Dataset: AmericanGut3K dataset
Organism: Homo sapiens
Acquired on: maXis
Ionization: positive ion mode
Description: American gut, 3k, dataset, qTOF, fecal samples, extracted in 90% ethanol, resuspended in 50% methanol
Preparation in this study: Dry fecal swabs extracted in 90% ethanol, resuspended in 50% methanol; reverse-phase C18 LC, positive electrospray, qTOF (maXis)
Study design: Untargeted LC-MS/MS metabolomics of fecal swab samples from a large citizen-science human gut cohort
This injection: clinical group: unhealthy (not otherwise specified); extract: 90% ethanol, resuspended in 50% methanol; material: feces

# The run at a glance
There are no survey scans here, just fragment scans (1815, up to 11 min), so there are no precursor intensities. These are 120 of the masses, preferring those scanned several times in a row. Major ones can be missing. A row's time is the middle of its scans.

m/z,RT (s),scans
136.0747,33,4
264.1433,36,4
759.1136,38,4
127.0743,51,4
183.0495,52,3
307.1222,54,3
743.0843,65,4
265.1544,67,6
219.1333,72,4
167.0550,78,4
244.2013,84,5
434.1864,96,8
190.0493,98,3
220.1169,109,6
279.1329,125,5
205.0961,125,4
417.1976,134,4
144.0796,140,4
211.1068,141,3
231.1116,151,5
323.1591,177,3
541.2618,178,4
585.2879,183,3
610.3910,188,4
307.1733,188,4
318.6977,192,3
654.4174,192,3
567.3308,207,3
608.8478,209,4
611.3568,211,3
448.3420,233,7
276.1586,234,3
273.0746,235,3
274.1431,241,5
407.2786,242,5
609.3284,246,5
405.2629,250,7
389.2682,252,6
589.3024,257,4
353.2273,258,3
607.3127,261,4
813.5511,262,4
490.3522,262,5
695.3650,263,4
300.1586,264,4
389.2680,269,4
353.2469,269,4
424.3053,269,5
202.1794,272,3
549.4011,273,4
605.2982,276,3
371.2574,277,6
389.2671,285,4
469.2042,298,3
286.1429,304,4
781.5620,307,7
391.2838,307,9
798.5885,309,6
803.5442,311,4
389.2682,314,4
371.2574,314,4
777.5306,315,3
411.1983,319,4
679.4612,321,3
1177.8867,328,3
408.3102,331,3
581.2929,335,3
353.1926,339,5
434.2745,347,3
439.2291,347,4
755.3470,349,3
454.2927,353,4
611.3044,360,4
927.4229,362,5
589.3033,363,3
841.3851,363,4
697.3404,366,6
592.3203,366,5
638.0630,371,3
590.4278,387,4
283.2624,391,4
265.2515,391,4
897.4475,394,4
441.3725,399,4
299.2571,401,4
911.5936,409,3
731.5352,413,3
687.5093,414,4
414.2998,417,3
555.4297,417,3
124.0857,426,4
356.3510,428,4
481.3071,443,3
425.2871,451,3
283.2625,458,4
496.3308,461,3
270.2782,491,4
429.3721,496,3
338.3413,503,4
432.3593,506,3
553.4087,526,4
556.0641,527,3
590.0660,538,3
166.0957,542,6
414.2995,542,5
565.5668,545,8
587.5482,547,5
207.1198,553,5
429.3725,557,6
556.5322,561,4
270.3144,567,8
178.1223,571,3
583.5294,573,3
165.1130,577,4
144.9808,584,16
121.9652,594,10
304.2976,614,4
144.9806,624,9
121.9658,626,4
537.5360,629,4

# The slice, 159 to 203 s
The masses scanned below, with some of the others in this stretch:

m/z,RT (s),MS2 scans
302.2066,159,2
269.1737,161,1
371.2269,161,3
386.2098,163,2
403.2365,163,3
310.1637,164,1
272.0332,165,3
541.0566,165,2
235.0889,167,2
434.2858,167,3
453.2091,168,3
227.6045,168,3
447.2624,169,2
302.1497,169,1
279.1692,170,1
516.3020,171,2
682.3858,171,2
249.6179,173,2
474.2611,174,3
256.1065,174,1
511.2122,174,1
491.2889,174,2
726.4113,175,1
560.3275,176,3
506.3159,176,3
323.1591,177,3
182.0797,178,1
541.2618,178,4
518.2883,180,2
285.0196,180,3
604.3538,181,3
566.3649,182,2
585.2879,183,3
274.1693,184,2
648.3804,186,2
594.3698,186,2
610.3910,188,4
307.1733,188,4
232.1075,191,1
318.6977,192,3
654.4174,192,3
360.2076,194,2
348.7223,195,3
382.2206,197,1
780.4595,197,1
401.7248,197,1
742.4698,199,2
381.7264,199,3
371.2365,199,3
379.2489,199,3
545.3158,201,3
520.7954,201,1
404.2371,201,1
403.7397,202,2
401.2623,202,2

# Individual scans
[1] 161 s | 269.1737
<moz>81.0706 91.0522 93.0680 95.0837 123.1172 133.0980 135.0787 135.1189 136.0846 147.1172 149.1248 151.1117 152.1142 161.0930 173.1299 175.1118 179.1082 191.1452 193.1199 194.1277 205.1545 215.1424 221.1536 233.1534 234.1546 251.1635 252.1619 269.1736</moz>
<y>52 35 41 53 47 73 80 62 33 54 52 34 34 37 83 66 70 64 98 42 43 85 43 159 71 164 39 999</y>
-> Composition C15H25O4+; not identified further. Confidence 0.96.
Peak formulas, by exact mass: 81.0706: C6H9+ (loss of C9H16O4); 91.0522: C7H7+ (loss of C8H18O4); 93.0680: C7H9+ (loss of C8H16O4); 95.0837: C7H11+ (loss of C8H14O4); 123.1172: C9H15+ (loss of C6H10O4); 135.0787: C9H11O+ (loss of C6H14O3); 147.1172: C11H15+ (loss of C4H10O4); 151.1117: C10H15O+ (loss of C5H10O3); 173.1299: C13H17+; 175.1118: C12H15O+; 193.1199: C12H17O2+ (loss of C3H8O2); 215.1424: C15H19O+ (loss of 3 H2O); 221.1536: C14H21O2+ (loss of CH4O2); 233.1534: C15H21O2+ (loss of 2 H2O); 251.1635: C15H23O3+ (loss of H2O); 269.1736: C15H25O4+ precursor

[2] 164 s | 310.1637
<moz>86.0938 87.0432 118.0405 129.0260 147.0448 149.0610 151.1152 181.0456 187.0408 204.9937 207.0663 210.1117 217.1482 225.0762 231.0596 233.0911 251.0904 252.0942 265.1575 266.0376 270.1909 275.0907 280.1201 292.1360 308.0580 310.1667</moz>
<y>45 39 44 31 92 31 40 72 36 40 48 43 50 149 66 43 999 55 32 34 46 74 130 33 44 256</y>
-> Ion formula probably C16H24NO5+. Confidence 0.88. Likely class: Cinnamic acids and derivatives.
Peak formulas, by exact mass: 147.0448: C9H7O2+ (loss of C7H17NO3); 210.1117: C11H16NO3+ (loss of C5H8O2); 225.0762: C11H13O5+ (loss of C5H11N); 251.0904: C13H15O5+ (loss of C3H9N); 310.1667: C16H24NO5+ precursor

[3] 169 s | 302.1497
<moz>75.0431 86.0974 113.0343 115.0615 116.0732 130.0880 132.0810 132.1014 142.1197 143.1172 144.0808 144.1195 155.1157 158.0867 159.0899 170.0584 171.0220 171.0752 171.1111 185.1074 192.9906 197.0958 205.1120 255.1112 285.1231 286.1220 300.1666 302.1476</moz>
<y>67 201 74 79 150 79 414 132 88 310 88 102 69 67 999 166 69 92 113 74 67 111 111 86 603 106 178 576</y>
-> trp-pro, NC(Cc1c[nH]c2ccccc12)C(=O)N1CCCC1C(=O)O or a close isomer (C16H19N3O3, [M+H]+). Confidence 0.94. Likely class: Carboxylic acids and derivatives.
Peak formulas, by exact mass: 75.0431: C3H7O2+; 86.0974: C5H12N+; 113.0343: C4H5N2O2+ (loss of C12H15NO); 132.0810: C9H10N+ (loss of C7H10N2O3); 132.1014: C6H14NO2+ (loss of C10H6N2O); 143.1172: C7H15N2O+ (loss of C9H5NO2); 144.0808: C10H10N+ (loss of C6H10N2O3); 155.1157: C8H15N2O+ (loss of C8H5NO2); 159.0899: C10H11N2+ (loss of C6H9NO3); 170.0584: C11H8NO+ (loss of C5H12N2O2); 171.0752: C7H11N2O3+ (loss of C9H9N); 171.1111: C8H15N2O2+ (loss of C8H5NO); 185.1074: C12H13N2+ (loss of C4H7NO3); 197.0958: C14H13O+ (loss of C2H7N3O2); 255.1112: C15H15N2O2+ (loss of CH5NO); 285.1231: C16H17N2O3+ (loss of NH3); 302.1476: C16H20N3O3+ precursor

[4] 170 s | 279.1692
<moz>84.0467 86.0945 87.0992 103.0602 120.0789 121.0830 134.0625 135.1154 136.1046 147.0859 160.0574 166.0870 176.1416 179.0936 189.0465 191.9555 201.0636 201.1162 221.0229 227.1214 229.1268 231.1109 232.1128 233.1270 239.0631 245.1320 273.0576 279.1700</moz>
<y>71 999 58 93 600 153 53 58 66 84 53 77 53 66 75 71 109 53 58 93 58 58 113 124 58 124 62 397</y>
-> Ion C15H23N2O3+, likely [M+H]+ of C15H22N2O3; structure open. Confidence 0.96. Likely class: Carboxylic acids and derivatives.
Peak formulas, by exact mass: 86.0945: C5H12N+ (loss of C10H11NO3); 120.0789: C8H10N+ (loss of C7H13NO3); 135.1154: C10H15+ (loss of C5H8N2O3); 166.0870: C9H12NO2+ (loss of C6H11NO); 176.1416: C12H18N+ (loss of C3H5NO3); 231.1109: C13H15N2O2+; 233.1270: C13H17N2O2+ (loss of C2H6O); 279.1700: C15H23N2O3+ precursor
Chance of each structure for C15H22N2O3 [M+H]+: H-Leu-Phe-OH, CC(C)CC(N)C(=O)NC(Cc1ccccc1)C(=O)O: 15%; none of these: 85%

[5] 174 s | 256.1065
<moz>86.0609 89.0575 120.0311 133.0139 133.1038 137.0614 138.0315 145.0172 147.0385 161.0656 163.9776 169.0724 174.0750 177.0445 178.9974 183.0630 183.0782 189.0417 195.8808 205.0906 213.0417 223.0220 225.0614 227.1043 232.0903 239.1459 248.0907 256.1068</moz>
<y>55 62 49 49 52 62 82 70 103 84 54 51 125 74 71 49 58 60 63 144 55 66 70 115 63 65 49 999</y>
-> Ion formula probably C13H19ClNO2+. This scan alone may not settle the call.

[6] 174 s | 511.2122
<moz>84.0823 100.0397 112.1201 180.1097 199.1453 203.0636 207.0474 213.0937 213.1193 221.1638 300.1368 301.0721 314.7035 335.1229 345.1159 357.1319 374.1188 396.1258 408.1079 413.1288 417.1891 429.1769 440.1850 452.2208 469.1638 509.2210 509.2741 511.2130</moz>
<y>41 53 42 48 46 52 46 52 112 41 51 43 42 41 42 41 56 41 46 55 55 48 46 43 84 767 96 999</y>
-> Ion formula probably C26H37Cl2N2O4+. Another ion of the same compound would help confirm this.

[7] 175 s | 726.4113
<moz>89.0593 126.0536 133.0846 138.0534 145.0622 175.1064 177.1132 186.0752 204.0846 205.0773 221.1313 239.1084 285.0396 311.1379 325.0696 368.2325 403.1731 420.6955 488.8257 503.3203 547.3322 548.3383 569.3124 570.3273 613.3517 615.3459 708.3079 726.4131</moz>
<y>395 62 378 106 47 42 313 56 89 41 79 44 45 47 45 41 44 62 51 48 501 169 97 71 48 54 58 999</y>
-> Ion formula probably C30H64NO18+. Another ion of the same compound would help confirm this. Confidence 0.58.
Peak formulas, by exact mass: 89.0593: C4H9O2+; 133.0846: C6H13O3+; 145.0622: C10H9O+; 186.0752: C8H12NO4+; 204.0846: C8H14NO5+; 221.1313: C17H17+; 239.1084: C9H19O7+; 285.0396: C15H9O6+; 311.1379: C23H19O+; 325.0696: C18H13O6+; 547.3322: C24H51O13+ (loss of C6H13NO5); 726.4131: C30H64NO18+ precursor

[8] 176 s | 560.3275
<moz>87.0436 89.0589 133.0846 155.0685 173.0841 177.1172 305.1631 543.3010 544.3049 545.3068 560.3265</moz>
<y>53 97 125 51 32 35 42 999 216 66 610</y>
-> Ion C24H50NO13+, likely [M+NH4]+ of C24H46O13; structure open. Confidence 0.92.
Peak formulas, by exact mass: 87.0436: C4H7O2+; 89.0589: C4H9O2+; 133.0846: C6H13O3+; 155.0685: C8H11O3+; 543.3010: C24H47O13+ (loss of NH3); 560.3265: C24H50NO13+ precursor

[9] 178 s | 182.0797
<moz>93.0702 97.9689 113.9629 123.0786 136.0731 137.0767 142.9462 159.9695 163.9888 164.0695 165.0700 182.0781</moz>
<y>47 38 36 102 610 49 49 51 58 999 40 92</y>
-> Composition C9H12NO3+; not identified further. Confidence 0.99.
Peak formulas, by exact mass: 93.0702: C7H9+ (loss of C2H3NO3); 123.0786: C8H11O+ (loss of CHNO2); 136.0731: C8H10NO+ (loss of CH2O2); 164.0695: C9H10NO2+ (loss of H2O); 182.0781: C9H12NO3+ precursor

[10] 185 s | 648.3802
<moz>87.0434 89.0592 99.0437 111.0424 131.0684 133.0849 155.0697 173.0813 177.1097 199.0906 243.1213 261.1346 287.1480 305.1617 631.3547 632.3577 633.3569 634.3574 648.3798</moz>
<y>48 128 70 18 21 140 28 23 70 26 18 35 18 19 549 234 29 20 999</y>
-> Ion C28H58NO15+, likely [M+NH4]+ of C28H54O15; structure open. Confidence 0.93.
Peak formulas, by exact mass: 87.0434: C4H7O2+; 89.0592: C4H9O2+; 99.0437: C5H7O2+; 133.0849: C6H13O3+; 155.0697: C8H11O3+; 173.0813: C8H13O4+; 177.1097: C8H17O4+; 631.3547: C28H55O15+ (loss of NH3); 648.3798: C28H58NO15+ precursor
Chance of each structure for C28H54O15 [M+NH4]+: OCCOCCOCCOCCOCCOCCOC1COC2C(OCCOCCOCCOCCOCCO)COC12 (in silico): 8%; O=C(O)CCCCC(=O)OCCOCCOCCOCCOCCOCCOCCOCCOCCOCCOCCO: 5%; none of these: 87%

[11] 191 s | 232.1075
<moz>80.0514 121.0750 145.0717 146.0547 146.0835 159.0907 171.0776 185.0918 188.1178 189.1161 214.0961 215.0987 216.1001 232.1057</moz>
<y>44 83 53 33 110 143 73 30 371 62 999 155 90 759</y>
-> Ion C12H14N3O2+, likely [M+H]+ of C12H13N3O2; structure open. Confidence 0.90.
Peak formulas, by exact mass: 121.0750: C7H9N2+ (loss of C5H5NO2); 159.0907: C10H11N2+ (loss of C2H3NO2); 188.1178: C11H14N3+ (loss of CO2); 214.0961: C12H12N3O+ (loss of H2O); 232.1057: C12H14N3O2+ precursor

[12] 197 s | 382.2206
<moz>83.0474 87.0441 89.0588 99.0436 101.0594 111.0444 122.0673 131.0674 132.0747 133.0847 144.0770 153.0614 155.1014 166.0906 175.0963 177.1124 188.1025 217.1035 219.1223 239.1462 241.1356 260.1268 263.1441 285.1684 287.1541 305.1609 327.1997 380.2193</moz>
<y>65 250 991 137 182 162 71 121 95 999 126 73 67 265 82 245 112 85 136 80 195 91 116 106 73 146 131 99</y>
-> Ion formula probably C20H32NO6+. This scan alone may not settle the call. Confidence 0.81.
Peak formulas, by exact mass: 83.0474: C5H7O+; 87.0441: C4H7O2+; 89.0588: C4H9O2+; 99.0436: C5H7O2+; 101.0594: C5H9O2+; 111.0444: C6H7O2+; 133.0847: C6H13O3+; 175.0963: C8H15O4+; 177.1124: C8H17O4+; 217.1035: C10H17O5+ (loss of C10H15NO); 219.1223: C10H19O5+ (loss of C10H13NO); 239.1462: C10H23O6+ (loss of C10H9N); 263.1441: C19H19O+; 285.1684: C15H25O5+ (loss of C5H7NO)

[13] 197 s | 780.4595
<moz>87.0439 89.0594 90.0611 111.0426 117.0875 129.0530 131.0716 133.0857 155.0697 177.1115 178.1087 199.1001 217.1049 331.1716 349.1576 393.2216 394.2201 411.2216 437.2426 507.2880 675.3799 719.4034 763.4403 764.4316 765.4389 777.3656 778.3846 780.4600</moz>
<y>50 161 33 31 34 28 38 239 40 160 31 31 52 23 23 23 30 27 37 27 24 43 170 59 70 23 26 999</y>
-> Low-mass fragments fit 89.0594 C4H9O2+, 87.0439 C4H7O2+. No confident formula. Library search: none.

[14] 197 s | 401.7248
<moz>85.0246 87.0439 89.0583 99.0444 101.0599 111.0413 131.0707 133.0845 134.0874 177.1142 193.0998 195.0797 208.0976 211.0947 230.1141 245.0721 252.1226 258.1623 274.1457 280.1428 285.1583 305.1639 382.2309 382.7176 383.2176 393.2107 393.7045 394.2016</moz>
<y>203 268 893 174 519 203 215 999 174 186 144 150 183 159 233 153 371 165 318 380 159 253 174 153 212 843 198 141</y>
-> Low-mass fragments fit 89.0583 C4H9O2+, 87.0439 C4H7O2+. No confident formula. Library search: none.

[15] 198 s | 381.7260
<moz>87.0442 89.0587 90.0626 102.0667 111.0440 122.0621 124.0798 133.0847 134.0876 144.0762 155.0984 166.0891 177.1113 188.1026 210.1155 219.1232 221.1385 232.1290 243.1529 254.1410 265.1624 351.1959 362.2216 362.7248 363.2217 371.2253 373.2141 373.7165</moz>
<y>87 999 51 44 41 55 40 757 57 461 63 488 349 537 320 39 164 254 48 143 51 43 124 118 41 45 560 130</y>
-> Low-mass fragments fit 89.0587 C4H9O2+, 87.0442 C4H7O2+. No confident formula. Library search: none.

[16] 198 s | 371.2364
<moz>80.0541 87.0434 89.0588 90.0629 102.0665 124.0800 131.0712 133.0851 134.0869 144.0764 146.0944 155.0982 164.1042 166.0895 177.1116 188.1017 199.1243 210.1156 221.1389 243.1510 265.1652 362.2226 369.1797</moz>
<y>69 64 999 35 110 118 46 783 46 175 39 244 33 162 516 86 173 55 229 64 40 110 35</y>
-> Low-mass fragments fit 89.0588 C4H9O2+, 87.0434 C4H7O2+. No confident formula. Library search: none.

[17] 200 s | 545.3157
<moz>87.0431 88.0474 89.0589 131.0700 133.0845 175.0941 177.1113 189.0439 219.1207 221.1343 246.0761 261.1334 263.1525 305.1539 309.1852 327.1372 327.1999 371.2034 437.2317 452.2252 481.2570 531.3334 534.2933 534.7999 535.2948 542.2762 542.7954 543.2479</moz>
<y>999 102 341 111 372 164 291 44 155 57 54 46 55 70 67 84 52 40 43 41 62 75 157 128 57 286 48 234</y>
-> Ion formula probably C24H49O13+. Confidence 0.70.
Peak formulas, by exact mass: 87.0431: C4H7O2+; 89.0589: C4H9O2+; 131.0700: C6H11O3+; 133.0845: C6H13O3+; 175.0941: C8H15O4+; 177.1113: C8H17O4+; 219.1207: C10H19O5+; 261.1334: C12H21O6+; 327.1999: C14H31O8+; 481.2570: C22H41O11+
Chance of each structure for C24H48O13 [M+H]+: CC(=O)OCCOCCOCCOCCOCCOCCOCCOCCOCCOCCOCCO (in silico): 13%; none of these: 87%

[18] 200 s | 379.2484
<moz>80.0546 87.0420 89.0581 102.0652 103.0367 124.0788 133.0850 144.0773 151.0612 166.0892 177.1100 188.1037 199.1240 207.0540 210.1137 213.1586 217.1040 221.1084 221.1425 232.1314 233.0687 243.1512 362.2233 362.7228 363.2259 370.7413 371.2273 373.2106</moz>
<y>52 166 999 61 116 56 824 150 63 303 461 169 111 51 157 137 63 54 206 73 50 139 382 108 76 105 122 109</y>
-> Ion formula probably C22H35O5+. This scan alone may not settle the call. Confidence 0.70.
Peak formulas, by exact mass: 87.0420: C4H7O2+; 103.0367: C4H7O3+; 217.1040: C10H17O5+ (loss of C12H18)

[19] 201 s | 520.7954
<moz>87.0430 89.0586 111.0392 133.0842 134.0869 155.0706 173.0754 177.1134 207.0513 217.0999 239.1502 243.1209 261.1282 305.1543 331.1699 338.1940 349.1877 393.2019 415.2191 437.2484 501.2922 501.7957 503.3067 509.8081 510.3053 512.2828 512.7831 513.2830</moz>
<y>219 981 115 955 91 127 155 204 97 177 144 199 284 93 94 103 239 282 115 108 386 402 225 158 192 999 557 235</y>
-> Low-mass fragments fit 89.0586 C4H9O2+, 87.0430 C4H7O2+. No confident formula. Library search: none.

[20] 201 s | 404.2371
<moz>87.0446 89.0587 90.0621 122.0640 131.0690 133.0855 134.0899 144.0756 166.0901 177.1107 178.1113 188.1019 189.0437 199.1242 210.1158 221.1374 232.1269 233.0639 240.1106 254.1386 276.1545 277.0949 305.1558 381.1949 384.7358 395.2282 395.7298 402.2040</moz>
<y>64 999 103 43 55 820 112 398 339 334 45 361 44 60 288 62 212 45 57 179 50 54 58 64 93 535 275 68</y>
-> Low-mass fragments fit 89.0587 C4H9O2+, 87.0446 C4H7O2+. No confident formula. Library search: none.

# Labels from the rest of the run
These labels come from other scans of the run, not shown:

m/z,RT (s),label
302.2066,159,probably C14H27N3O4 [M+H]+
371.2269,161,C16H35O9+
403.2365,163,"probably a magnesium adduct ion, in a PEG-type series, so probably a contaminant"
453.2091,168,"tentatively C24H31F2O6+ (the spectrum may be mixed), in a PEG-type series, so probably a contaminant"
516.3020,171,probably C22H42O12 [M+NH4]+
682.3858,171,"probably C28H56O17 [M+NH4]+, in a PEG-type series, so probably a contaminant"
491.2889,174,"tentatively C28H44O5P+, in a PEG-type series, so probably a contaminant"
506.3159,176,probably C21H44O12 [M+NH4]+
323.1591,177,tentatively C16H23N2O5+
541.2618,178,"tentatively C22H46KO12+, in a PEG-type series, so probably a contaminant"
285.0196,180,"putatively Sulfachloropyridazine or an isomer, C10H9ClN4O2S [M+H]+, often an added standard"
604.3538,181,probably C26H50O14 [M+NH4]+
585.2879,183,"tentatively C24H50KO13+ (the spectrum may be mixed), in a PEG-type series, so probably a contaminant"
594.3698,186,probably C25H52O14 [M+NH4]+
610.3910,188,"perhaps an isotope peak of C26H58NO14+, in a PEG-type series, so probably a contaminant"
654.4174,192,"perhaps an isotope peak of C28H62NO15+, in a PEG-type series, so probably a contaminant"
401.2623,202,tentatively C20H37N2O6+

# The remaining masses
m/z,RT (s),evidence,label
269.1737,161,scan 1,C15H25O4+
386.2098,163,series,"likely a PEG-type polymer or detergent, one of a series with steps of C2H4O"
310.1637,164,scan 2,tentatively C16H24NO5+
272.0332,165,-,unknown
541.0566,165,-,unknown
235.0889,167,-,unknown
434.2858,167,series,"likely a PEG-type polymer or detergent, one of a series with steps of C2H4O"
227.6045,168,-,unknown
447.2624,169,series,"likely a PEG-type polymer or detergent, one of a series with steps of C2H4O"
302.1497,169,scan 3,"trp-pro or an isomer, C16H19N3O3 [M+H]+"
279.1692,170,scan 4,probably C15H22N2O3 [M+H]+
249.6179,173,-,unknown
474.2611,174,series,"likely a PEG-type polymer or detergent, one of a series with steps of C2H4O"
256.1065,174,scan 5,tentatively C13H19ClNO2+
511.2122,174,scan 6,tentatively C26H37Cl2N2O4+
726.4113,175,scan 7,"tentatively C30H64NO18+, in a PEG-type series, so probably a contaminant"
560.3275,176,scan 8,probably C24H46O13 [M+NH4]+
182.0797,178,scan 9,C9H12NO3+
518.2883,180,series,"likely a PEG-type polymer or detergent, one of a series with steps of C2H4O"
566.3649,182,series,"likely a PEG-type polymer or detergent, one of a series with steps of C2H4O"
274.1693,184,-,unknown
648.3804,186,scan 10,probably C28H54O15 [M+NH4]+
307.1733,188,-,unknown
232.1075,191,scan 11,probably C12H13N3O2 [M+H]+
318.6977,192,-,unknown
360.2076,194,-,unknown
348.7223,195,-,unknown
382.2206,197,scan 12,tentatively C20H32NO6+
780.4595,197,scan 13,unknown
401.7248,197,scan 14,unknown
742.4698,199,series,"likely a PEG-type polymer or detergent, one of a series with steps of C2H4O"
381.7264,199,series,"likely a PEG-type polymer or detergent, one of a series with steps of C2H4O"
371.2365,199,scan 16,unknown
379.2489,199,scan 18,"tentatively C22H35O5+, in a PEG-type series, so probably a contaminant"
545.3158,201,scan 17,"tentatively C24H49O13+, in a PEG-type series, so probably a contaminant"
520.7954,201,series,"likely a PEG-type polymer or detergent, one of a series with steps of C2H4O"
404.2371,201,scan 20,unknown
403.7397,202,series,"likely a PEG-type polymer or detergent, one of a series with steps of C2H4O"